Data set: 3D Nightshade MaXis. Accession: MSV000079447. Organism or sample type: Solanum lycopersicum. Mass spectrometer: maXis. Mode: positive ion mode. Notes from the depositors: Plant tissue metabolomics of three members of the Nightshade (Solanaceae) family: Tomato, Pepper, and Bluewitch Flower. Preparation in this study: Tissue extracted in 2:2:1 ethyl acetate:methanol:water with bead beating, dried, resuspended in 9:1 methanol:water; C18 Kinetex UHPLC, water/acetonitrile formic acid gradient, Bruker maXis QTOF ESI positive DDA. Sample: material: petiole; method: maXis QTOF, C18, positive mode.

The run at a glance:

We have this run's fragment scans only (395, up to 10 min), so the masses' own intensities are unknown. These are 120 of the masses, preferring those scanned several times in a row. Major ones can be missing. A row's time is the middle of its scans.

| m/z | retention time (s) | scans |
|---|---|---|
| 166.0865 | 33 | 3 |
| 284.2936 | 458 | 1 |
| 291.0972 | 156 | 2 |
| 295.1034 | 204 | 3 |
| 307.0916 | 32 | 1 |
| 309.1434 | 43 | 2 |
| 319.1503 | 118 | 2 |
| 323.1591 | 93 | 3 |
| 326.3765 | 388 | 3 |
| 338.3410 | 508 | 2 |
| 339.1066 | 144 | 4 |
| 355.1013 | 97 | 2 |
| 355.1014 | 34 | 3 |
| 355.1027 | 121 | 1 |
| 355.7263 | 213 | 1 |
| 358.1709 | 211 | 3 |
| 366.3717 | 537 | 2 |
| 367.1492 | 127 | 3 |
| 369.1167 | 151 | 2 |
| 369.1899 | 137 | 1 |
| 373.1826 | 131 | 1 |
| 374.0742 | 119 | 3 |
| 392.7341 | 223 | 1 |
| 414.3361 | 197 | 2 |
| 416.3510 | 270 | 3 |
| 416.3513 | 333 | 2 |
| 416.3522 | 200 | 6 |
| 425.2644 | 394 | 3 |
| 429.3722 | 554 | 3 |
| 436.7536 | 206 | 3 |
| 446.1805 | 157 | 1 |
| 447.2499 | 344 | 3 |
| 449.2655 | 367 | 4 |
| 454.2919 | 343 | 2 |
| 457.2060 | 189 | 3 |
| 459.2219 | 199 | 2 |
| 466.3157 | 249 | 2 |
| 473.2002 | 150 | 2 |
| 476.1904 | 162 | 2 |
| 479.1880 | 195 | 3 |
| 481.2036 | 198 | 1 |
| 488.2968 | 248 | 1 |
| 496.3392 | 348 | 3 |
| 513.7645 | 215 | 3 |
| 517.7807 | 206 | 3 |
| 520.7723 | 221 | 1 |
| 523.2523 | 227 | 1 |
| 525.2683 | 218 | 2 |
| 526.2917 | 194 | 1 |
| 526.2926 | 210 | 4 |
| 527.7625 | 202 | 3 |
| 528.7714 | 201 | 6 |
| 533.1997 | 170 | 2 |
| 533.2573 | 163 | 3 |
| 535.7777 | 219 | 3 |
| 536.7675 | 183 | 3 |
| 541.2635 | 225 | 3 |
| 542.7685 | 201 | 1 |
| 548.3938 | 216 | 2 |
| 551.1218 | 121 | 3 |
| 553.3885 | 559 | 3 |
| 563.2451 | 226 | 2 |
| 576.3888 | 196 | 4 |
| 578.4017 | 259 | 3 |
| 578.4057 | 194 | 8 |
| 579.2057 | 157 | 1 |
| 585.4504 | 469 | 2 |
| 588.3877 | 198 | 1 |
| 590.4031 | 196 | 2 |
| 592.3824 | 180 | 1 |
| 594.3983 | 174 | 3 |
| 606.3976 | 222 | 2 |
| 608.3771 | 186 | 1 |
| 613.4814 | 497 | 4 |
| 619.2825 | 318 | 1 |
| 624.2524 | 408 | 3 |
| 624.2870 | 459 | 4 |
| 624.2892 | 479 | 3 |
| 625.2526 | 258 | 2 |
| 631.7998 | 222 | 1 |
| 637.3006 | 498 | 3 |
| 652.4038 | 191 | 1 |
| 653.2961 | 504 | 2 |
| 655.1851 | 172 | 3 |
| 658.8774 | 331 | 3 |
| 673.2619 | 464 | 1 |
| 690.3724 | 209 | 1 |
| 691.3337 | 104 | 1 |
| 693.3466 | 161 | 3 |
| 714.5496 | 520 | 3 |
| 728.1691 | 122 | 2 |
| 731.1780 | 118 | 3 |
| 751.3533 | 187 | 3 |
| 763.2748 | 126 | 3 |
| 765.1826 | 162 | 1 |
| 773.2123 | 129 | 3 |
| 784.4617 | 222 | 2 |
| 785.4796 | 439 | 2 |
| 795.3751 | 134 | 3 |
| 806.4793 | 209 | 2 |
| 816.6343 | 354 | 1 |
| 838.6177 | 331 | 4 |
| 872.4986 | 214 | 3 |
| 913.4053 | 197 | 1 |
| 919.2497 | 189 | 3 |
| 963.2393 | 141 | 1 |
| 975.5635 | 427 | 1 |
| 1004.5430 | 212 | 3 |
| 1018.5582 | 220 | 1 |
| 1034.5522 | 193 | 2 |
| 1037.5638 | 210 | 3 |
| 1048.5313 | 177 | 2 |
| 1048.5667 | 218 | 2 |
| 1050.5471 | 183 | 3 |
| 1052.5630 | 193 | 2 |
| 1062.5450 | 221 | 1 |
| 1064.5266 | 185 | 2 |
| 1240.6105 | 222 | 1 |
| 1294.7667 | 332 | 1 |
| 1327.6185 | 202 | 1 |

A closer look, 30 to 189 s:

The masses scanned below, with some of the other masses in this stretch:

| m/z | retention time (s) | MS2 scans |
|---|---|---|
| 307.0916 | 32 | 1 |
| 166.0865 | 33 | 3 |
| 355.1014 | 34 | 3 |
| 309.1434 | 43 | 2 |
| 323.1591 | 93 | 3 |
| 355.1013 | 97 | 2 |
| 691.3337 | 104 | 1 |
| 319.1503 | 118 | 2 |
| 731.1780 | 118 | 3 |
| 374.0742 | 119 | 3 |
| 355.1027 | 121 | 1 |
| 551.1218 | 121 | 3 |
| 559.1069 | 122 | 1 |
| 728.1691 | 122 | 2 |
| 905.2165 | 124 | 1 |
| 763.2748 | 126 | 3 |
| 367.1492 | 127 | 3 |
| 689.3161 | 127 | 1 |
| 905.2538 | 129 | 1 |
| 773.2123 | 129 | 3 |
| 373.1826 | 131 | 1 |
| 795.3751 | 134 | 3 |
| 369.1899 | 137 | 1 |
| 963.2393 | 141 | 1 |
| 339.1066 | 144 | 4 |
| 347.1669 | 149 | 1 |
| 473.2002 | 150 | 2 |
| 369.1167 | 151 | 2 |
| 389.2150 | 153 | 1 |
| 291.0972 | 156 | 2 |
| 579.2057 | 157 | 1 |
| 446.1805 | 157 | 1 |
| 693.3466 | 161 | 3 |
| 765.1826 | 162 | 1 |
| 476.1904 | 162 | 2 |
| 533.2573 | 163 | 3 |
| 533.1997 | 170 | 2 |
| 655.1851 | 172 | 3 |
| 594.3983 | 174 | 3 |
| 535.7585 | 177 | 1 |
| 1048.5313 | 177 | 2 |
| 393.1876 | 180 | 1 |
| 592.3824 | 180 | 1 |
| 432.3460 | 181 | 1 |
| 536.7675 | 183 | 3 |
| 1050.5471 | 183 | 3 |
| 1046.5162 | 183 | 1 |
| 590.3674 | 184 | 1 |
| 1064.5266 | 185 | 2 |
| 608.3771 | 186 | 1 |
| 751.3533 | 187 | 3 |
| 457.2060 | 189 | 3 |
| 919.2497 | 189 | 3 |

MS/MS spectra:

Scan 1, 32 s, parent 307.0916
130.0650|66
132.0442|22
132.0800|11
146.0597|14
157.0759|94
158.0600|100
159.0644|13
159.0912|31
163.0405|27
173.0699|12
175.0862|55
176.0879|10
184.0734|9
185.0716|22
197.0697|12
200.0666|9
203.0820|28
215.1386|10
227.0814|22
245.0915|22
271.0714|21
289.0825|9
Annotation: Likely formula C14H14N2O6 ([M+H]+, ion C14H15N2O6+). Confidence 0.92.

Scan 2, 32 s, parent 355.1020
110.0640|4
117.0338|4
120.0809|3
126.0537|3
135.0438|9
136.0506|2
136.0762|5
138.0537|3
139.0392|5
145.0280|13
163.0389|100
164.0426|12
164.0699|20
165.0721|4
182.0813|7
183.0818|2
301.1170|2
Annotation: [M+H]+ of C16H18O9; best candidate, uncertain: Chlorogenic Acid, O=C(C=Cc1ccc(O)c(O)c1)OC1CC(O)(C(=O)O)CC(O)C1O. Confidence 0.57. Likely class: Cinnamic acids and derivatives.
Candidates for C16H18O9 [M+H]+, with the chance of each:
Chlorogenic Acid, O=C(C=Cc1ccc(O)c(O)c1)OC1CC(O)(C(=O)O)CC(O)C1O, p=0.57
1-Caffeoylquinic acid, O=C(C=Cc1ccc(O)c(O)c1)OC1(C(=O)O)CC(O)C(O)C(O)C1, p=0.18
Cryptochlorogenic acid, O=C(C=Cc1ccc(O)c(O)c1)OC1C(O)CC(O)(C(=O)O)CC1O, p=0.06
something else, p=0.19

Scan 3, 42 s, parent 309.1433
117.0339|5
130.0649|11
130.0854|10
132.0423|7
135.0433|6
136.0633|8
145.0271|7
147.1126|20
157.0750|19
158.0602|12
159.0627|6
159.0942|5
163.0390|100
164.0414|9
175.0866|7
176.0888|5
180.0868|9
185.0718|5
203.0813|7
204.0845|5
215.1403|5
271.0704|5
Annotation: [M+H]+ of C15H20N2O5; probably Caffeoyl lysine, NC(CCCCNC(=O)C=Cc1ccc(O)c(O)c1)C(=O)O or a near isomer. Confidence 0.78.
Candidates for C15H20N2O5 [M+H]+, with the chance of each:
Caffeoyl lysine, NC(CCCCNC(=O)C=Cc1ccc(O)c(O)c1)C(=O)O, p=0.44
NCCCCC(NC(=O)C=Cc1ccc(O)c(O)c1)C(=O)O (in silico), p=0.08
something else, p=0.48

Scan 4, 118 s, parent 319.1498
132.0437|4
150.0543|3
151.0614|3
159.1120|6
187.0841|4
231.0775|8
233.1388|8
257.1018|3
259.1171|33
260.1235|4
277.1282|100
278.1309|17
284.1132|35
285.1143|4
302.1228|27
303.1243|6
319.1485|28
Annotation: Assigned product ions: 284.1132 C14H14N5O2+, 277.1282 C13H17N4O3+. Best ion formula, uncertain: C14H19N6O3+. Confidence 0.77.

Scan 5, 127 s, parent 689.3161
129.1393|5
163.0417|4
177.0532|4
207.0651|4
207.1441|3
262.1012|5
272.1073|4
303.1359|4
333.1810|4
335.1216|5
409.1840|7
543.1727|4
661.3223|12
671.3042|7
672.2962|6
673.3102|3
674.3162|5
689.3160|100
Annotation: Best ion formula, uncertain: C37H45N4O9+. Confidence 0.55.

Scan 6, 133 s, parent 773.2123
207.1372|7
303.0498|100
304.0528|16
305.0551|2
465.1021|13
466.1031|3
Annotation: [M+H]+ of C33H40O21; a weak lead is CC1OC(OCC2OC(Oc3cc(O)c4c(=O)c(OC5OC(CO)C(O)C(O)C5O)c(-c5ccc(O)c(O)c5)oc4c3)C(O)C(O)C2O)C(O)C(O)C1O or something close to it. Confidence 0.53. Likely class: Flavonoids.

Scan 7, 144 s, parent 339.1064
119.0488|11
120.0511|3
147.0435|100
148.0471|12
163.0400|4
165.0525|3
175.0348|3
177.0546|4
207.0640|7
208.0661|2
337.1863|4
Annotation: Peaks explained: 207.0640 C11H11O4+, 177.0546 C10H9O3+, 147.0435 C9H7O2+, 119.0488 C8H7O+. [M+H]+ of C16H18O8; a weak lead is 4-P-Coumaroylquinic acid, O=C(C=Cc1ccc(O)cc1)OC1C(O)CC(O)(C(=O)O)CC1O or something close to it. Confidence 0.57.

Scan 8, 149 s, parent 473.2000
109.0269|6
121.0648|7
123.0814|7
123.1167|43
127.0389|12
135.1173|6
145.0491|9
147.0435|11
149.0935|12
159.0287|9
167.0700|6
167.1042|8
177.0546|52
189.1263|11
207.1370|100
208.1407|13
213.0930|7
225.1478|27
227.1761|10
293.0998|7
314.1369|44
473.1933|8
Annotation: Peaks explained: 225.1478 C13H21O3+, 207.1370 C13H19O2+, 189.1263 C13H17O+, 177.0546 C10H9O3+, 127.0389 C6H7O3+, 123.1167 C9H15+. The ion is C22H33O11+. Confidence 0.92.

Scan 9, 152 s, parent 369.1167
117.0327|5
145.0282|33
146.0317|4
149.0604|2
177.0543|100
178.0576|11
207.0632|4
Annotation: [M+H]+ of C17H20O9; best candidate, uncertain: 3-O-Feruloylquinic acid, COc1cc(C=CC(=O)OC2CC(O)(C(=O)O)CC(O)C2O)ccc1O. Confidence 0.67. Likely class: Organooxygen compounds.
Candidates for C17H20O9 [M+H]+, with the chance of each:
3-O-Feruloylquinic acid, COc1cc(C=CC(=O)OC2CC(O)(C(=O)O)CC(O)C2O)ccc1O, p=0.67
COc1ccc(C=CC(=O)OC2CC(O)(C(=O)O)CC(O)C2O)cc1O, p=0.08
4-Feruloylquinic acid, COc1cc(C=CC(=O)OC2C(O)CC(O)(C(=O)O)CC2O)ccc1O, p=0.04
something else, p=0.21

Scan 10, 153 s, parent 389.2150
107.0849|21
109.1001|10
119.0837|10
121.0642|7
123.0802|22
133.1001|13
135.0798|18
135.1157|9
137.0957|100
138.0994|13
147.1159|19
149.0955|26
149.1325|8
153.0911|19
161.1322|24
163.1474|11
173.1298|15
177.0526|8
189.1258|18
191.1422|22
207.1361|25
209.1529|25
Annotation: Fragment formulas: 149.0955 C10H13O+, 137.0957 C9H13O+. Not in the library, but it fragments like 2-Cyclohexen-1-one, 4-[(1E)-3-(beta-D-glucopyranosyloxy)-4-hydroxy-1-buten-1-yl]-3,5,5-trimethyl-, (4R)- (CC1=C(C=CC(CO)OC2OC(CO)C(O)C(O)C2O)C(C)(C)CC(=O)C1) offset by +2.0157 = +H2. That gives C19H32O8 ([M+H]+). The scaffold is a hypothesis.

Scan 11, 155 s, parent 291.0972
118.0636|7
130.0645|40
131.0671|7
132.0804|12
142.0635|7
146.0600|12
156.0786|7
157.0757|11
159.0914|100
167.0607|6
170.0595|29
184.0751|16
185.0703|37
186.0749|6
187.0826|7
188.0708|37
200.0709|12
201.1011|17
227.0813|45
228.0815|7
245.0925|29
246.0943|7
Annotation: [M+H]+ of C14H14N2O5; best candidate, uncertain: Malonyltryptophan, O=C(O)CC(=O)NC(Cc1c[nH]c2ccccc12)C(=O)O. Confidence 0.67. Likely class: Carboxylic acids and derivatives.
Candidates for C14H14N2O5 [M+H]+, with the chance of each:
Malonyltryptophan, O=C(O)CC(=O)NC(Cc1c[nH]c2ccccc12)C(=O)O, p=0.67
something else, p=0.33

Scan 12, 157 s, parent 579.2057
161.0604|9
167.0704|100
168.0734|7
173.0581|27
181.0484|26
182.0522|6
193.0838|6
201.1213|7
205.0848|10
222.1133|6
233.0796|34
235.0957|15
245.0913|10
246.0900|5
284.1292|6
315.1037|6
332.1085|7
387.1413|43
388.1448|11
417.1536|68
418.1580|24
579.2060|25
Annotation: Assigned ions: 417.1536 C22H25O8+, 387.1413 C21H23O7+, 235.0957 C13H15O4+, 233.0796 C13H13O4+, 181.0484 C9H9O4+, 167.0704 C9H11O3+. The ion is C28H35O13+. Confidence 1.00. Likely class: Lignan glycosides.
Candidates for C28H36O14 [M+H-H2O]+, with the chance of each:
COc1cc(C2OCC3(OC4OC(CO)C(O)C(O)C4O)C(c4cc(OC)c(O)c(OC)c4)OCC23)cc(OC)c1O, p=0.15
something else, p=0.85

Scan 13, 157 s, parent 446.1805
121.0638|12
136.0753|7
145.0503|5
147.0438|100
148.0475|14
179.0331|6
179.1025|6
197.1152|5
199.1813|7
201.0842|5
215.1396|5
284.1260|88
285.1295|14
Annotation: [M+H]+ of C23H27NO8; a weak lead is O=C(C=Cc1ccc(OC2OC(CO)C(O)C(O)C2O)cc1)NCCc1ccc(O)cc1 or something close to it. Confidence 0.52. Likely class: Organooxygen compounds.

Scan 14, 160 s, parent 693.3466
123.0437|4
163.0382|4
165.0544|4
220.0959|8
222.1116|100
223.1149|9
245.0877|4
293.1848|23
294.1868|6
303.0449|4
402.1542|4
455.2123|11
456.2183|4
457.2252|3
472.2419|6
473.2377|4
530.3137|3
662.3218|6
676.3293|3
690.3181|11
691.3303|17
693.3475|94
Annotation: Likely O=C(C=Cc1ccc(O)c(O)c1)NCCCN(CCCCNCCCNC(=O)CCc1ccc(O)c(O)c1)C(=O)CCc1ccc(O)c(O)c1 (C37H48N4O9, [M+H]+). Confidence 0.73. Likely class: Phenols.
Candidates for C37H48N4O9 [M+H]+, with the chance of each:
O=C(C=Cc1ccc(O)c(O)c1)NCCCN(CCCCNCCCNC(=O)CCc1ccc(O)c(O)c1)C(=O)CCc1ccc(O)c(O)c1, p=0.73
something else, p=0.27

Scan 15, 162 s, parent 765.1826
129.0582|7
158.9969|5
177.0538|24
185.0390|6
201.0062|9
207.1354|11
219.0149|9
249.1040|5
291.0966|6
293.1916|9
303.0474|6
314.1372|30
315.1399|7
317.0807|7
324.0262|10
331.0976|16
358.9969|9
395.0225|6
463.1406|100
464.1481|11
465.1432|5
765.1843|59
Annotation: Likely formula C32H38O20 ([M+Na]+, ion C32H38NaO20+). Confidence 0.89. Likely class: Flavonoids.
Candidates for C32H38O20 [M+Na]+, with the chance of each:
CC1OC(OCC2OC(Oc3c(-c4ccc(O)c(O)c4)oc4cc(O)cc(O)c4c3=O)C(OC3OCC(O)(CO)C3O)C(O)C2O)C(O)C(O)C1O, p=0.05
Helicianeoide B, CC1OC(Oc2c(-c3ccc(O)c(O)c3)oc3cc(O)cc(O)c3c2=O)C(OC2OC(COC3OCC(O)C(O)C3O)C(O)C(O)C2O)C(O)C1O, p=0.04
quercetin 3-(2G-xylosylrutinoside), CC1OC(OCC2OC(Oc3c(-c4ccc(O)c(O)c4)oc4cc(O)cc(O)c4c3=O)C(OC3OCC(O)C(O)C3O)C(O)C2O)C(O)C(O)C1O, p=0.04
something else, p=0.87

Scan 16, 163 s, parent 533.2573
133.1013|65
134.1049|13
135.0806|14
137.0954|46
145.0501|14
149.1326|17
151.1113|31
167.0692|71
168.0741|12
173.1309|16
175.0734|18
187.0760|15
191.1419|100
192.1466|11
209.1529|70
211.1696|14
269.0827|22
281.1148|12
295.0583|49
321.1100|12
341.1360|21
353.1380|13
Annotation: Assigned ions: 209.1529 C13H21O2+, 191.1419 C13H19O+, 167.0692 C9H11O3+, 151.1113 C10H15O+, 137.0954 C9H13O+, 133.1013 C10H13+. Likely formula C25H40O12 ([M+H]+, ion C25H41O12+). Confidence 0.83. Likely class: Fatty Acyls.

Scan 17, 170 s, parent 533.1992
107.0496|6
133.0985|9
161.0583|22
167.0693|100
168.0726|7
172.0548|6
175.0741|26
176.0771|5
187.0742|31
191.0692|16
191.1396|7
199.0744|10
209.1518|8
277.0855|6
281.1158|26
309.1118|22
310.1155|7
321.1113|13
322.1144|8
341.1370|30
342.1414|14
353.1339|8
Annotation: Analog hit: Dehydrodiconiferyl alcohol 4-O-beta-D-glucopyranoside | COc1cc(C2Oc3c(OC)cc(C=CCO)cc3C2CO)ccc1OC1OC(CO)C(O)C(O)C1O | [M+H-H2O]+ | delta +30.0106 | +CH2O. That gives C27H33O11+. The link is tentative.

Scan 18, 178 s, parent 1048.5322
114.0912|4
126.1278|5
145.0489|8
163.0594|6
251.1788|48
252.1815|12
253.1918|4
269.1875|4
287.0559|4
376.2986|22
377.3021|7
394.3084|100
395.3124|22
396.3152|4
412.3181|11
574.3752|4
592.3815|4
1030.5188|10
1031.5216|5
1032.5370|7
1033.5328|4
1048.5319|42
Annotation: Assigned product ions: 394.3084 C27H40NO+, 376.2986 C27H38N+, 251.1788 C19H23+. Likely formula C50H81NO22 ([M+H]+, ion C50H82NO22+). Confidence 0.84. Likely class: Steroids and steroid derivatives.

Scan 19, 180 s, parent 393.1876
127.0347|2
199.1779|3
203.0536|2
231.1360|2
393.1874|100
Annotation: Best ion formula, uncertain: C19H30NaO7+. Confidence 0.78.

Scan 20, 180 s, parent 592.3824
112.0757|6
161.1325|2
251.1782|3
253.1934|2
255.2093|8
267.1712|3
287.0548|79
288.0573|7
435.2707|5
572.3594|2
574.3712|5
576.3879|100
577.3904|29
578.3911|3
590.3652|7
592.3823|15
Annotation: Assigned ions: 287.0548 C15H11O6+, 255.2093 C19H27+, 112.0757 C6H10NO+. Best ion formula, uncertain: C33H54NO8+.

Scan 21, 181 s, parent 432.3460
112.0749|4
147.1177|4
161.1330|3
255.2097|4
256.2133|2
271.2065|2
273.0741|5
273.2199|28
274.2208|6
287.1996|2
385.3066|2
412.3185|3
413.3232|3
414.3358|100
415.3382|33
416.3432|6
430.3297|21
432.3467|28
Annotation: Fragment formulas: 414.3358 C27H44NO2+, 273.2199 C19H29O+, 255.2097 C19H27+, 147.1177 C11H15+. [M+H]+ of C27H45NO3; a weak lead is CC1CNC2C(C)C3C(CC4C5CCC6CC(O)CCC6(C)C5CCC43C)OC2(O)C1 or something close to it. Confidence 0.50. Likely class: Steroids and steroid derivatives.
Candidates for C27H45NO3 [M+H]+, with the chance of each:
CC1CNC2C(C)C3C(CC4C5CCC6CC(O)CCC6(C)C5CCC43C)OC2(O)C1, p=0.35
CC1CNC2(CC1O)OC1CC3C4CCC5CC(O)CCC5(C)C4CCC3(C)C1C2C, p=0.06
Peimine, CC1CCC2N(C1)CC1C3CC4C(CC(O)C5CC(O)CCC54C)C3CCC1C2(C)O, p=0.03
something else, p=0.56

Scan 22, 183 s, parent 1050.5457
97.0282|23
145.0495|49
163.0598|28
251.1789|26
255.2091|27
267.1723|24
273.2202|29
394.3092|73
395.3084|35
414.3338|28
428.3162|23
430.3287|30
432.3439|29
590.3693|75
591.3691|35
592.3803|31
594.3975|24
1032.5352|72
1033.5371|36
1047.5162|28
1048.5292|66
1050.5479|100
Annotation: Fragment formulas: 1032.5352 C50H82NO21+, 590.3693 C33H52NO8+, 394.3092 C27H40NO+. Likely formula C50H83NO22 ([M+H]+, ion C50H84NO22+). Confidence 0.78. Likely class: Steroids and steroid derivatives.

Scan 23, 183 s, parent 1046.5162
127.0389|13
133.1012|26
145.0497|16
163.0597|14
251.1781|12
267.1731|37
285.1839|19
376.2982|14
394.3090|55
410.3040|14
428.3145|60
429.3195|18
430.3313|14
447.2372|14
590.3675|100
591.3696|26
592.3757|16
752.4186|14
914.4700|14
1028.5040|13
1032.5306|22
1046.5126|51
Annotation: Assigned product ions: 590.3675 C33H52NO8+, 428.3145 C27H42NO3+, 394.3090 C27H40NO+, 267.1731 C19H23O+. Likely formula C50H79NO22 ([M+H]+, ion C50H80NO22+). Confidence 0.71. Likely class: Steroids and steroid derivatives.

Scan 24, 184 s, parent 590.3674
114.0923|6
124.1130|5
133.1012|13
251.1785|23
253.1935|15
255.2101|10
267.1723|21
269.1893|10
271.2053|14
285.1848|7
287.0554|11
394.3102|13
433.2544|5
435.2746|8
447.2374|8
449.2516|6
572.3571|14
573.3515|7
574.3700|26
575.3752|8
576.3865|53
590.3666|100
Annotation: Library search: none. No formula scored well. Neutral losses: H2O to 572.3571. Fragments with one fitting formula: 133.1012 C10H13+, 124.1130 C8H14N+, 114.0923 C6H12NO+.

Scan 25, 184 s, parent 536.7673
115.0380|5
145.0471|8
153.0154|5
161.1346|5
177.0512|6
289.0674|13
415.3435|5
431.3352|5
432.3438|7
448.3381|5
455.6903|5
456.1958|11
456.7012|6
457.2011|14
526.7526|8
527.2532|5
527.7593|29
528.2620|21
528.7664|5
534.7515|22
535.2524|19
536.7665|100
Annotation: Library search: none. No formula scored well.

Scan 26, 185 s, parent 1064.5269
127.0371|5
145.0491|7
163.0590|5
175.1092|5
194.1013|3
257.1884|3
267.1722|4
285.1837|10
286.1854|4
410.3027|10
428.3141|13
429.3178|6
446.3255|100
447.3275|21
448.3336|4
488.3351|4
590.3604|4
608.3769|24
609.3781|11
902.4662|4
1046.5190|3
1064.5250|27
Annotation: Likely formula C50H81NO23 ([M+H]+, ion C50H82NO23+). Confidence 0.81. Likely class: Steroids and steroid derivatives.

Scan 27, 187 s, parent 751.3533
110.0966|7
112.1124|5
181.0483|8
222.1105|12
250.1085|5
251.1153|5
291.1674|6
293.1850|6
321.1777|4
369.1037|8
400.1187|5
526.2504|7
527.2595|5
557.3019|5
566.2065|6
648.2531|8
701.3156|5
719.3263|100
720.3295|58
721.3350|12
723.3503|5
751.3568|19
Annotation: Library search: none. No formula scored well. Neutral losses: CH4O to 719.3263. Fragments with one fitting formula: 110.0966 C7H12N+.

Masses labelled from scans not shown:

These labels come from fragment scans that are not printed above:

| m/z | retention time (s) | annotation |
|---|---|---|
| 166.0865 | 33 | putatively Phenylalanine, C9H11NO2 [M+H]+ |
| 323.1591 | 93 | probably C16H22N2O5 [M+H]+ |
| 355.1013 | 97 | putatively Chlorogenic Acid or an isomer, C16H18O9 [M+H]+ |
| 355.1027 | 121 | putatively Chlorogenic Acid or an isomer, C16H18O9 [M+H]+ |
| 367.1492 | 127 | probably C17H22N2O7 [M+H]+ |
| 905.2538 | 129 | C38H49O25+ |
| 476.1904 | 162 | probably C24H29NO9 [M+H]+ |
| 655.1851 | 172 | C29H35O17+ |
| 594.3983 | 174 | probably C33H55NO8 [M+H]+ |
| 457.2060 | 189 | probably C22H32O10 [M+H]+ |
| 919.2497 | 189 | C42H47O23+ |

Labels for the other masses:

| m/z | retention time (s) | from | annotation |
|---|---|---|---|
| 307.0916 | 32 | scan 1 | probably C14H14N2O6 [M+H]+ |
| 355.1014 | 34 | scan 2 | tentatively Chlorogenic Acid, C16H18O9 [M+H]+ |
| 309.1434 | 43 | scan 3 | likely Caffeoyl lysine or an isomer, C15H20N2O5 [M+H]+ |
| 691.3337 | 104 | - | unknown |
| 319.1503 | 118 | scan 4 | tentatively C14H19N6O3+ |
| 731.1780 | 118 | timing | probably [2M+Na]+ of the molecule that gives 355.1027 (putatively Chlorogenic Acid or an isomer) |
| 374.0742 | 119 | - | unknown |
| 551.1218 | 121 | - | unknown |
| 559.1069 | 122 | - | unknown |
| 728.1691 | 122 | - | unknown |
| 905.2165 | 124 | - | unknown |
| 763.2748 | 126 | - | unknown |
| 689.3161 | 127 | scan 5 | tentatively C37H45N4O9+ |
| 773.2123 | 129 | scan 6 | tentatively CC1OC(OCC2OC(Oc3cc(O)c4c(=O)c(OC5OC(CO)C(O)C(O)C5O)c(-c5ccc(O)c(O)c5)oc4c3)C(O)C(O)C2O)C(O)C(O)C1O or an isomer, C33H40O21 [M+H]+ |
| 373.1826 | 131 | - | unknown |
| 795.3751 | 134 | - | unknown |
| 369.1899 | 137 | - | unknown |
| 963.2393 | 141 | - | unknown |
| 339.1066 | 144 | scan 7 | tentatively 4-P-Coumaroylquinic acid or an isomer, C16H18O8 [M+H]+ |
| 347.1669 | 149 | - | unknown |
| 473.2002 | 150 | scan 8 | C22H33O11+ |
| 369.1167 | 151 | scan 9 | tentatively 3-O-Feruloylquinic acid, C17H20O9 [M+H]+ |
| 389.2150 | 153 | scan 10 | probably C19H32O8 [M+H]+ |
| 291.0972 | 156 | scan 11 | tentatively Malonyltryptophan, C14H14N2O5 [M+H]+ |
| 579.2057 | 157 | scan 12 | C28H35O13+ |
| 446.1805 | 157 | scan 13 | tentatively O=C(C=Cc1ccc(OC2OC(CO)C(O)C(O)C2O)cc1)NCCc1ccc(O)cc1 or an isomer, C23H27NO8 [M+H]+ |
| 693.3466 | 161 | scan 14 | likely O=C(C=Cc1ccc(O)c(O)c1)NCCCN(CCCCNCCCNC(=O)CCc1ccc(O)c(O)c1)C(=O)CCc1ccc(O)c(O)c1, C37H48N4O9 [M+H]+ |
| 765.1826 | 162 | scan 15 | probably C32H38O20 [M+Na]+ |
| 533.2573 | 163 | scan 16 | probably C25H40O12 [M+H]+ |
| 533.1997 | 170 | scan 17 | C27H33O11+ |
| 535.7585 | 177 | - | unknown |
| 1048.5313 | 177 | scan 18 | probably C50H81NO22 [M+H]+ |
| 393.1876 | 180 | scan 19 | tentatively C19H30NaO7+ |
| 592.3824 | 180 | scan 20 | tentatively C33H54NO8+ |
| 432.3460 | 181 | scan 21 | tentatively CC1CNC2C(C)C3C(CC4C5CCC6CC(O)CCC6(C)C5CCC43C)OC2(O)C1 or an isomer, C27H45NO3 [M+H]+ |
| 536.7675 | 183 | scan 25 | unknown |
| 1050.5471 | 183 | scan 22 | probably C50H83NO22 [M+H]+ |
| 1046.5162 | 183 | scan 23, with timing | probably [M+H-H2O]+ of the molecule that gives 1064.5266 (C50H81NO23) |
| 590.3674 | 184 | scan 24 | unknown |
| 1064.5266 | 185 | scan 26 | probably C50H81NO23 [M+H]+ |
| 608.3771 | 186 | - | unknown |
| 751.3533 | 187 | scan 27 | unknown |

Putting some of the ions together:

- At 121 s, 2 masses probably come from one molecule, putatively Chlorogenic Acid or an isomer (C16H18O9): 355.1027 [M+H]+ and 731.1780 [2M+Na]+.
- At 185 s, 2 masses probably come from one molecule, C50H81NO23: 1064.5266 [M+H]+ and 1046.5162 [M+H-H2O]+.